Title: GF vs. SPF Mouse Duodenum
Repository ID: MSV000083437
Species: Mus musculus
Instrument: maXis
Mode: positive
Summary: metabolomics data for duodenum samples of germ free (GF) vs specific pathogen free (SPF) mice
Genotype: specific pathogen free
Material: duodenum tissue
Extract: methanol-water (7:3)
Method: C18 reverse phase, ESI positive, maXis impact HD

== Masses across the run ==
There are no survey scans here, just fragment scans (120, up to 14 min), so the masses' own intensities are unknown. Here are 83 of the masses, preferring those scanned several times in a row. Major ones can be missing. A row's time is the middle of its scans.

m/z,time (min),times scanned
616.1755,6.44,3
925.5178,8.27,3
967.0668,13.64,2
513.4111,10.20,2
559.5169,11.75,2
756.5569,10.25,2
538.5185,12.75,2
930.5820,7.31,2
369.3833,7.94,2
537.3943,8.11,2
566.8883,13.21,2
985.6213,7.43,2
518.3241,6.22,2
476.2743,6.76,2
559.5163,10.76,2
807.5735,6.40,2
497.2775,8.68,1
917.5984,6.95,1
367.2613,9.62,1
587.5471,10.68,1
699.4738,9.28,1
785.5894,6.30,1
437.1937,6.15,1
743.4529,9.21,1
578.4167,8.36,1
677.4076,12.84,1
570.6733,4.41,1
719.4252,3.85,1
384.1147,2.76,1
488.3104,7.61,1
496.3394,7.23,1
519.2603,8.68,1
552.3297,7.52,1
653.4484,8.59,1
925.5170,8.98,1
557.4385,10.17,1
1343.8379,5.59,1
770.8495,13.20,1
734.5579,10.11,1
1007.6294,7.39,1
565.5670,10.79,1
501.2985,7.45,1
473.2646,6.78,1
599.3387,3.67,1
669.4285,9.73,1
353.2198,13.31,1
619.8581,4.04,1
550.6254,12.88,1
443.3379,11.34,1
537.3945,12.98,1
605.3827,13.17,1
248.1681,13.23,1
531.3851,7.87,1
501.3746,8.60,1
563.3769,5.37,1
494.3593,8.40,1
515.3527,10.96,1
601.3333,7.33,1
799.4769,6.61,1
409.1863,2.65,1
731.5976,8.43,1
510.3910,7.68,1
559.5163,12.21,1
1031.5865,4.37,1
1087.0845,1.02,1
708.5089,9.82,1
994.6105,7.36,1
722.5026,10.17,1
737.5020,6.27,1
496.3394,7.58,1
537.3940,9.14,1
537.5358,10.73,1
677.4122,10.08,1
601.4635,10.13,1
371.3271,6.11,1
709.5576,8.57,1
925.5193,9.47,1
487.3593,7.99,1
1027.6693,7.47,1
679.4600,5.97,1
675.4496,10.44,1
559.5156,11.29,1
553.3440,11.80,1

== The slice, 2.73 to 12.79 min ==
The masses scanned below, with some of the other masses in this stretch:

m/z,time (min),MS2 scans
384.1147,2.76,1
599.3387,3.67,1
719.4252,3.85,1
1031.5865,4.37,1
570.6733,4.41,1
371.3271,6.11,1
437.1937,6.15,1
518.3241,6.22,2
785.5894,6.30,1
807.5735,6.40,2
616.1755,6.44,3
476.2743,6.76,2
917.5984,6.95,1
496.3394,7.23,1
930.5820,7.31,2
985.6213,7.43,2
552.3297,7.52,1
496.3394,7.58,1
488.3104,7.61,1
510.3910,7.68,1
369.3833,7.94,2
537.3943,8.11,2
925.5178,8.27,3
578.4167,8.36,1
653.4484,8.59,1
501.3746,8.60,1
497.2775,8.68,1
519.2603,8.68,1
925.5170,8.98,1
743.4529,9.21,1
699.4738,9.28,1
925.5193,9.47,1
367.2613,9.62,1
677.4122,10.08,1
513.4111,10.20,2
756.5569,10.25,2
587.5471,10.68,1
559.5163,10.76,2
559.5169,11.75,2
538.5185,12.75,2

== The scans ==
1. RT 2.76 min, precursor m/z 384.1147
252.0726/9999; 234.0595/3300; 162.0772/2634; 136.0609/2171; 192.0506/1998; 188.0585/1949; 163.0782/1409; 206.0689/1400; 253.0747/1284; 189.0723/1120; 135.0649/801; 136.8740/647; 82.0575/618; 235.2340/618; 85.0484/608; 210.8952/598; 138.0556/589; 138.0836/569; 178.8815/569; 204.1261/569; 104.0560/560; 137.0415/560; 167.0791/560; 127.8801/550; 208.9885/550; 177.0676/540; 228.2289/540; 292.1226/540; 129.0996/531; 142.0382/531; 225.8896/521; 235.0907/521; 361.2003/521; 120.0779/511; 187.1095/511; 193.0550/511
Tentative: S-N6-succinyladenosine (C14H17N5O8, [M+H]+), O=C(O)CC(Nc1ncnc2c1ncn2C1OC(CO)C(O)C1O)C(=O)O, or a close isomer. Compound class: Nucleosides, nucleotides, and analogues > Purine nucleosides.
Fragment ions:
252.0726 C9H10N5O4+
234.0595 C6H10N4O6+•
206.0689 C10H10N2O3+•
192.0506 C6H10NO6+
188.0585 C10H8N2O2+•
162.0772 C7H8N5+

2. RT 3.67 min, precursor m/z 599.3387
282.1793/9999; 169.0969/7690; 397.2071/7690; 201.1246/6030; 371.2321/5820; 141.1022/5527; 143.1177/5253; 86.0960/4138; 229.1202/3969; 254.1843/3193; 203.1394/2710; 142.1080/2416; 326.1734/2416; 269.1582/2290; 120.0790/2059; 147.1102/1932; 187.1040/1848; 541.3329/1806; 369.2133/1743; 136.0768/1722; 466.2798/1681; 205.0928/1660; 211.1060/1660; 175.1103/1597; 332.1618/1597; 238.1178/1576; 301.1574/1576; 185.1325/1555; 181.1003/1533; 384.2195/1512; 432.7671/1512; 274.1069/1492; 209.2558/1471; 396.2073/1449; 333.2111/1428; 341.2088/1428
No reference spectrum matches. No formula scored well. Low-mass fragments fit 143.1177 C7H15N2O+, 141.1022 C7H13N2O+, 86.0960 C5H12N+.

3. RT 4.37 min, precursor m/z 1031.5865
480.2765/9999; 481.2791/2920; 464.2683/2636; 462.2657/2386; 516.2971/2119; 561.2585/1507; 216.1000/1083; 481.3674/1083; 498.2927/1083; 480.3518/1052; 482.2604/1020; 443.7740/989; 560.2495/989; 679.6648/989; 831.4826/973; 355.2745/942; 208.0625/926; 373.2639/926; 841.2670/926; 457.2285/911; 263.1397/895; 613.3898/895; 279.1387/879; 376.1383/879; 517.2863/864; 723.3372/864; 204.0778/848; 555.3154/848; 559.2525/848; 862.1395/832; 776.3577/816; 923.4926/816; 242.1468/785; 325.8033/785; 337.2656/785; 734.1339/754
Tentative composition C52H91N2O14S2+. Estimated probability 0.63.
Fragment ions:
923.4926 C44H79N2O14S2+
464.2683 C22H42NO7S+
373.2639 C26H33N2+
355.2745 C23H35N2O+
337.2656 C20H37N2S+
279.1387 C19H19O2+
263.1397 C14H19N2O3+

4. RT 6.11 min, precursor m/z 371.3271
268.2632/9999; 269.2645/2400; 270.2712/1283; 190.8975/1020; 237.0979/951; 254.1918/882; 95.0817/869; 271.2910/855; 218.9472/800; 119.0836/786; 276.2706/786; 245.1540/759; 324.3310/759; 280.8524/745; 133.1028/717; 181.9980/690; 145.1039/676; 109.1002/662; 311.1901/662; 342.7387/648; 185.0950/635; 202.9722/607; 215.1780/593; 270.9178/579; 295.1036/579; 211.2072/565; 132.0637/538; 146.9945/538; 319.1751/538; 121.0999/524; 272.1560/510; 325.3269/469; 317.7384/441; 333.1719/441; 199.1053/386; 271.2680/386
The ion is C21H43N2O3+. Estimated probability 0.96.
Fragment ions:
268.2632 C17H34NO+

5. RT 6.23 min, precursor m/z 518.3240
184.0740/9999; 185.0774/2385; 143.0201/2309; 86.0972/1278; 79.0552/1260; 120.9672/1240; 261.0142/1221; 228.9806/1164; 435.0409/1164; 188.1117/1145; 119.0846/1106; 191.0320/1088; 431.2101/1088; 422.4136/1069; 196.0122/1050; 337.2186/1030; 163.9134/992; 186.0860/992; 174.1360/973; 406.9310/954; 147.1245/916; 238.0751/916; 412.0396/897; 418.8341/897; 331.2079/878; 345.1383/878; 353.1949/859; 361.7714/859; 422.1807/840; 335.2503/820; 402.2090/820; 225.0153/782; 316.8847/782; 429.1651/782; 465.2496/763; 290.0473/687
Tentatively the lipid LPC 18:3 (C26H48NO7P, [M+H]+). Estimated probability 0.58.
Fragment ions:
225.0153 C6H10O7P+
191.0320 C3H12O7P+
184.0740 C5H15NO4P+
119.0846 C9H11+
86.0972 C5H12N+
79.0552 C6H7+

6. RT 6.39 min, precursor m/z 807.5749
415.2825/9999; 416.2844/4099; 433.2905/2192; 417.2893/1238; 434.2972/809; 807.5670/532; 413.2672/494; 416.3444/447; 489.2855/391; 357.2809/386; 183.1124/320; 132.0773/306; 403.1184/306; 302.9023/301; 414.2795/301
The ion is C48H80NaO8+. Estimated probability 0.97. Likely class: Steroids and steroid derivatives.

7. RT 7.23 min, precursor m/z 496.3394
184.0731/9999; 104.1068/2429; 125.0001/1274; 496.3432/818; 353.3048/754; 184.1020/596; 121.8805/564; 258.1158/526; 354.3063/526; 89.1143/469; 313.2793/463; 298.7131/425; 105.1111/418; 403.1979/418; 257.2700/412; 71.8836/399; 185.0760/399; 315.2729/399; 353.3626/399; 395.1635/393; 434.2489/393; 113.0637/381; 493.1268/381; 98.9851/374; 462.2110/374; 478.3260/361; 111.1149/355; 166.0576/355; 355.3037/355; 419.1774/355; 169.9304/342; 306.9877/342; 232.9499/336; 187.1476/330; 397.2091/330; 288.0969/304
Fragments are those of a lysophosphatidylcholine. Mass fits LPC 16:0, C24H50NO7P, as [M+H]+.
Fragment ions:
496.3432 C24H51NO7P+ (precursor)
353.3048 C22H41O3+
184.0731 C5H15NO4P+
125.0001 C2H6O4P+
104.1068 C5H14NO+

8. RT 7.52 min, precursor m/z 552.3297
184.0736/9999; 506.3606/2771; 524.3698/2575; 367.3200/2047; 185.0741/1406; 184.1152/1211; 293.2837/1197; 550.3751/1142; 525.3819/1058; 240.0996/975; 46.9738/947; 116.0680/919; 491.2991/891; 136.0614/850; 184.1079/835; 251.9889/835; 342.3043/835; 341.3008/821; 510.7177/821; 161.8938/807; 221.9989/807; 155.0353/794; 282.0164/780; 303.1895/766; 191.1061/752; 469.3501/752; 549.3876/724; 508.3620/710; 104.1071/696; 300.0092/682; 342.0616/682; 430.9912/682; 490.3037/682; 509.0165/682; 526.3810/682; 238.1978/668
Tentative composition C26H51NO9P+. Estimated probability 0.63.
Fragment ions:
367.3200 C23H43O3+
293.2837 C20H37O+
240.0996 C8H19NO5P+
191.1061 C12H15O2+
184.0736 C5H15NO4P+
136.0614 C4H10NO4+
104.1071 C5H14NO+

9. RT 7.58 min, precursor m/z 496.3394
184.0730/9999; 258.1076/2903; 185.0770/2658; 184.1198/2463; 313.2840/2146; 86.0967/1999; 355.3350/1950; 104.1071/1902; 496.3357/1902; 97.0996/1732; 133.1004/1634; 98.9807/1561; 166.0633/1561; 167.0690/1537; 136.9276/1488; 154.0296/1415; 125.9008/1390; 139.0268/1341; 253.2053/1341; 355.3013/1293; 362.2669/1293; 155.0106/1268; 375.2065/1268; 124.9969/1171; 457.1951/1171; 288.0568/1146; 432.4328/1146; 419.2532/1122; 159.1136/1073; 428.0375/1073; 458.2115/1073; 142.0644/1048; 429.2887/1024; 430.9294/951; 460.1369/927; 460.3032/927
Level 3: LPC 16:0 | C24H50NO7P | [M+H]+.
Fragment ions:
496.3357 C24H51NO7P+ (precursor)
184.0730 C5H15NO4P+
166.0633 C5H13NO3P+
155.0106 C3H8O5P+
142.0644 C10H8N+
139.0268 C6H5NO3+•
133.1004 C10H13+
104.1071 C5H14NO+
86.0967 C5H12N+

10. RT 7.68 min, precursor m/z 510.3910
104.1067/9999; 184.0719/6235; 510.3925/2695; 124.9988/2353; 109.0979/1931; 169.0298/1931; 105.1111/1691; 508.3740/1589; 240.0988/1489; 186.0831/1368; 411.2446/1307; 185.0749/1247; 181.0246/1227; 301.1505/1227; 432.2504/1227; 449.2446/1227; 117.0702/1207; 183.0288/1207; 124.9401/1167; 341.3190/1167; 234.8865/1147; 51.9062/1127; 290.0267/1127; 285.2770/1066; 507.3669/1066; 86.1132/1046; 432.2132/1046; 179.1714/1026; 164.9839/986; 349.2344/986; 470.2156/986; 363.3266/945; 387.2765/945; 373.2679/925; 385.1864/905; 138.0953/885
C26H57NO6P+; most likely C26H56NO6P as [M+H]+. No structure assigned.

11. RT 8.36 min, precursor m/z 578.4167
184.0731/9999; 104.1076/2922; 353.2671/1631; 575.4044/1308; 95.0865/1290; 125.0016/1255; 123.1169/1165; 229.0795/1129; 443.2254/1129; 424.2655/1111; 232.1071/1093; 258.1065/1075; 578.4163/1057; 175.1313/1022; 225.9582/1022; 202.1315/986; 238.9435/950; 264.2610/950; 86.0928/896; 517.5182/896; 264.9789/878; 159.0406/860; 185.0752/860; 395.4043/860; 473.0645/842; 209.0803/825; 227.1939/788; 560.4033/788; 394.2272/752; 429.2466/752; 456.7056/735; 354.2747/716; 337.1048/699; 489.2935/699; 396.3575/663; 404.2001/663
Lipid: LPC 22:1 (C30H60NO7P, [M+H]+).
Fragment ions:
578.4163 C30H61NO7P+ (precursor)
353.2671 C21H37O4+
209.0803 C11H13O4+
184.0731 C5H15NO4P+
123.1169 C9H15+
104.1076 C5H14NO+

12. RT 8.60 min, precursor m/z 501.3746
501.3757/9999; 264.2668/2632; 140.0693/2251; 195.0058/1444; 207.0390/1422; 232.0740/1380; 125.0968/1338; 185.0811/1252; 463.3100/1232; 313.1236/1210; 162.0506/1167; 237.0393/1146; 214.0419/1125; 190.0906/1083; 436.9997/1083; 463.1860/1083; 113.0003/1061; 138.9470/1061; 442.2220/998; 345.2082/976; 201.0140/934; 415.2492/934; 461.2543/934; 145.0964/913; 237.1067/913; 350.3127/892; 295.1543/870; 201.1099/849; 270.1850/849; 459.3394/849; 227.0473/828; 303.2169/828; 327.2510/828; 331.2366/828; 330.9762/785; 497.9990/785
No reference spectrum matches. No formula scored well. Low-mass fragments fit 145.0964 C6H13N2O2+, 125.0968 C8H13O+.

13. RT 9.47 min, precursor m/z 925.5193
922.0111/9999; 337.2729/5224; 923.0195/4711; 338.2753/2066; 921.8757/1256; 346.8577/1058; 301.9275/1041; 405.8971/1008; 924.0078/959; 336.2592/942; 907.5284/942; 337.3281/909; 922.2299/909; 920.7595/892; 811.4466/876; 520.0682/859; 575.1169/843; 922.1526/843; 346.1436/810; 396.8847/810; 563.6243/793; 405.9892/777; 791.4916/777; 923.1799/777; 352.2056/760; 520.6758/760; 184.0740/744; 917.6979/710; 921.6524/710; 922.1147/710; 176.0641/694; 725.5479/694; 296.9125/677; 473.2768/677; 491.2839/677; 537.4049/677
Tentative composition C45H83O15P2+. Much of the strong signal is not assigned to this ion.

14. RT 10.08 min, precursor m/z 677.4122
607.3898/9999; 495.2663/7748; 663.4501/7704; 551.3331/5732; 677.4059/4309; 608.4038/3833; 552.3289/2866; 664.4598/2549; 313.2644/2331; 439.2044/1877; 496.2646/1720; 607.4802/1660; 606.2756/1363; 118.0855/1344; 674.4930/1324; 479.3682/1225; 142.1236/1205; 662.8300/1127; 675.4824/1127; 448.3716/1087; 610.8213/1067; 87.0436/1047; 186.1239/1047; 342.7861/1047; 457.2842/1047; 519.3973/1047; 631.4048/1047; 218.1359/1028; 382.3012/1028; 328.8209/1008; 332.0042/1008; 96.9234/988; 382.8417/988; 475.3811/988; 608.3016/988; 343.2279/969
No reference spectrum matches. No formula scored well. Low-mass fragments fit 118.0855 C5H12NO2+, 87.0436 C4H7O2+.

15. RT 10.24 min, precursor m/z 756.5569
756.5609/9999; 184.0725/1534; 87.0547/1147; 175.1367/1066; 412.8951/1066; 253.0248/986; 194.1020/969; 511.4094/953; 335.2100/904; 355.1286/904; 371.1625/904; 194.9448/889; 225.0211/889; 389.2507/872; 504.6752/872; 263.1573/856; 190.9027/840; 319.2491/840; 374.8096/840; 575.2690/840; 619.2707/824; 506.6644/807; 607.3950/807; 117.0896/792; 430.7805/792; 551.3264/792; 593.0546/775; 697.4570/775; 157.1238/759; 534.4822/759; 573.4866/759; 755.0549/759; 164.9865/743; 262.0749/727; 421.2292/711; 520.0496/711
Level 3: PC 34:3 | C42H78NO8P | [M+H]+.
Fragment ions:
756.5609 C42H79NO8P+ (precursor)
573.4866 C37H65O4+
335.2100 C19H29NO4+•
319.2491 C17H35O5+
262.0749 C14H15O3P+•
253.0248 C11H10O5P+
194.1020 C7H16NO5+
184.0725 C5H15NO4P+

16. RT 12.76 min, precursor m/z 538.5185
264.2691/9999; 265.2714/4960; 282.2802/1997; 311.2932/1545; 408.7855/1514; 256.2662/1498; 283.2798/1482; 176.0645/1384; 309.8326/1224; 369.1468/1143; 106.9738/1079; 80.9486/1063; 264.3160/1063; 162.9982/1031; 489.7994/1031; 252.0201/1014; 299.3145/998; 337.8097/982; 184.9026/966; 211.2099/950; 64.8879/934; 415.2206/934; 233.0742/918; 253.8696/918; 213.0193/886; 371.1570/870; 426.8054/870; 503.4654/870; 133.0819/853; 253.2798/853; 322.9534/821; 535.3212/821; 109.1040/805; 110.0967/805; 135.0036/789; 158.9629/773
[M+H]+ of Cer 18:1;O2/16:0, C34H67NO3 (rule-based lipid annotation).
Fragment ions:
311.2932 C20H39O2+
282.2802 C18H36NO+
264.2691 C18H34N+
110.0967 C7H12N+

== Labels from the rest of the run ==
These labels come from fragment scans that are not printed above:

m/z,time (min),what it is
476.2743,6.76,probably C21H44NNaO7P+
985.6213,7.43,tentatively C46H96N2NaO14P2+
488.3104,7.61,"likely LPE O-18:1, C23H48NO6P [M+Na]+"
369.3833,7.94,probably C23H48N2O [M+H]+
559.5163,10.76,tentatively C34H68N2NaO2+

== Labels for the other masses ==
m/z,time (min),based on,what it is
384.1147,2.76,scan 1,"tentatively S-N6-succinyladenosine or an isomer, C14H17N5O8 [M+H]+"
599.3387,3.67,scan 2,not assigned
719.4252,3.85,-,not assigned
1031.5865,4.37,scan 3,tentatively C52H91N2O14S2+
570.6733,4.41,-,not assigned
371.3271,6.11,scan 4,C21H43N2O3+
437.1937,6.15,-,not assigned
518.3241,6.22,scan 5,"tentatively LPC 18:3, C26H48NO7P [M+H]+"
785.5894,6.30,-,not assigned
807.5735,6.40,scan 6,C48H80NaO8+
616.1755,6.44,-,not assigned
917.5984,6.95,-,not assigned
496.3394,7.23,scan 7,"LPC 16:0, C24H50NO7P [M+H]+"
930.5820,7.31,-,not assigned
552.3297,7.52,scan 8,tentatively C26H51NO9P+
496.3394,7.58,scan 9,"LPC 16:0, C24H50NO7P [M+H]+"
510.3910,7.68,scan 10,probably C26H56NO6P [M+H]+
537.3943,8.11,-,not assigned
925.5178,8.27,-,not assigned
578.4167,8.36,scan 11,"LPC 22:1, C30H60NO7P [M+H]+"
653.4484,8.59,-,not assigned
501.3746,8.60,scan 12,not assigned
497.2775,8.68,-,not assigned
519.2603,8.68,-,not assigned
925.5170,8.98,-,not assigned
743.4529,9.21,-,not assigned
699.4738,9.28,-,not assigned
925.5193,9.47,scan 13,tentatively C45H83O15P2+ (the spectrum may be mixed)
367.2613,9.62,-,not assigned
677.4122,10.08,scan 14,not assigned
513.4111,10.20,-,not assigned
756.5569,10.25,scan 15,"PC 34:3, C42H78NO8P [M+H]+"
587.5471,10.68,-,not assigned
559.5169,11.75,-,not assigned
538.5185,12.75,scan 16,"Cer 18:1;O2/16:0, C34H67NO3 [M+H]+"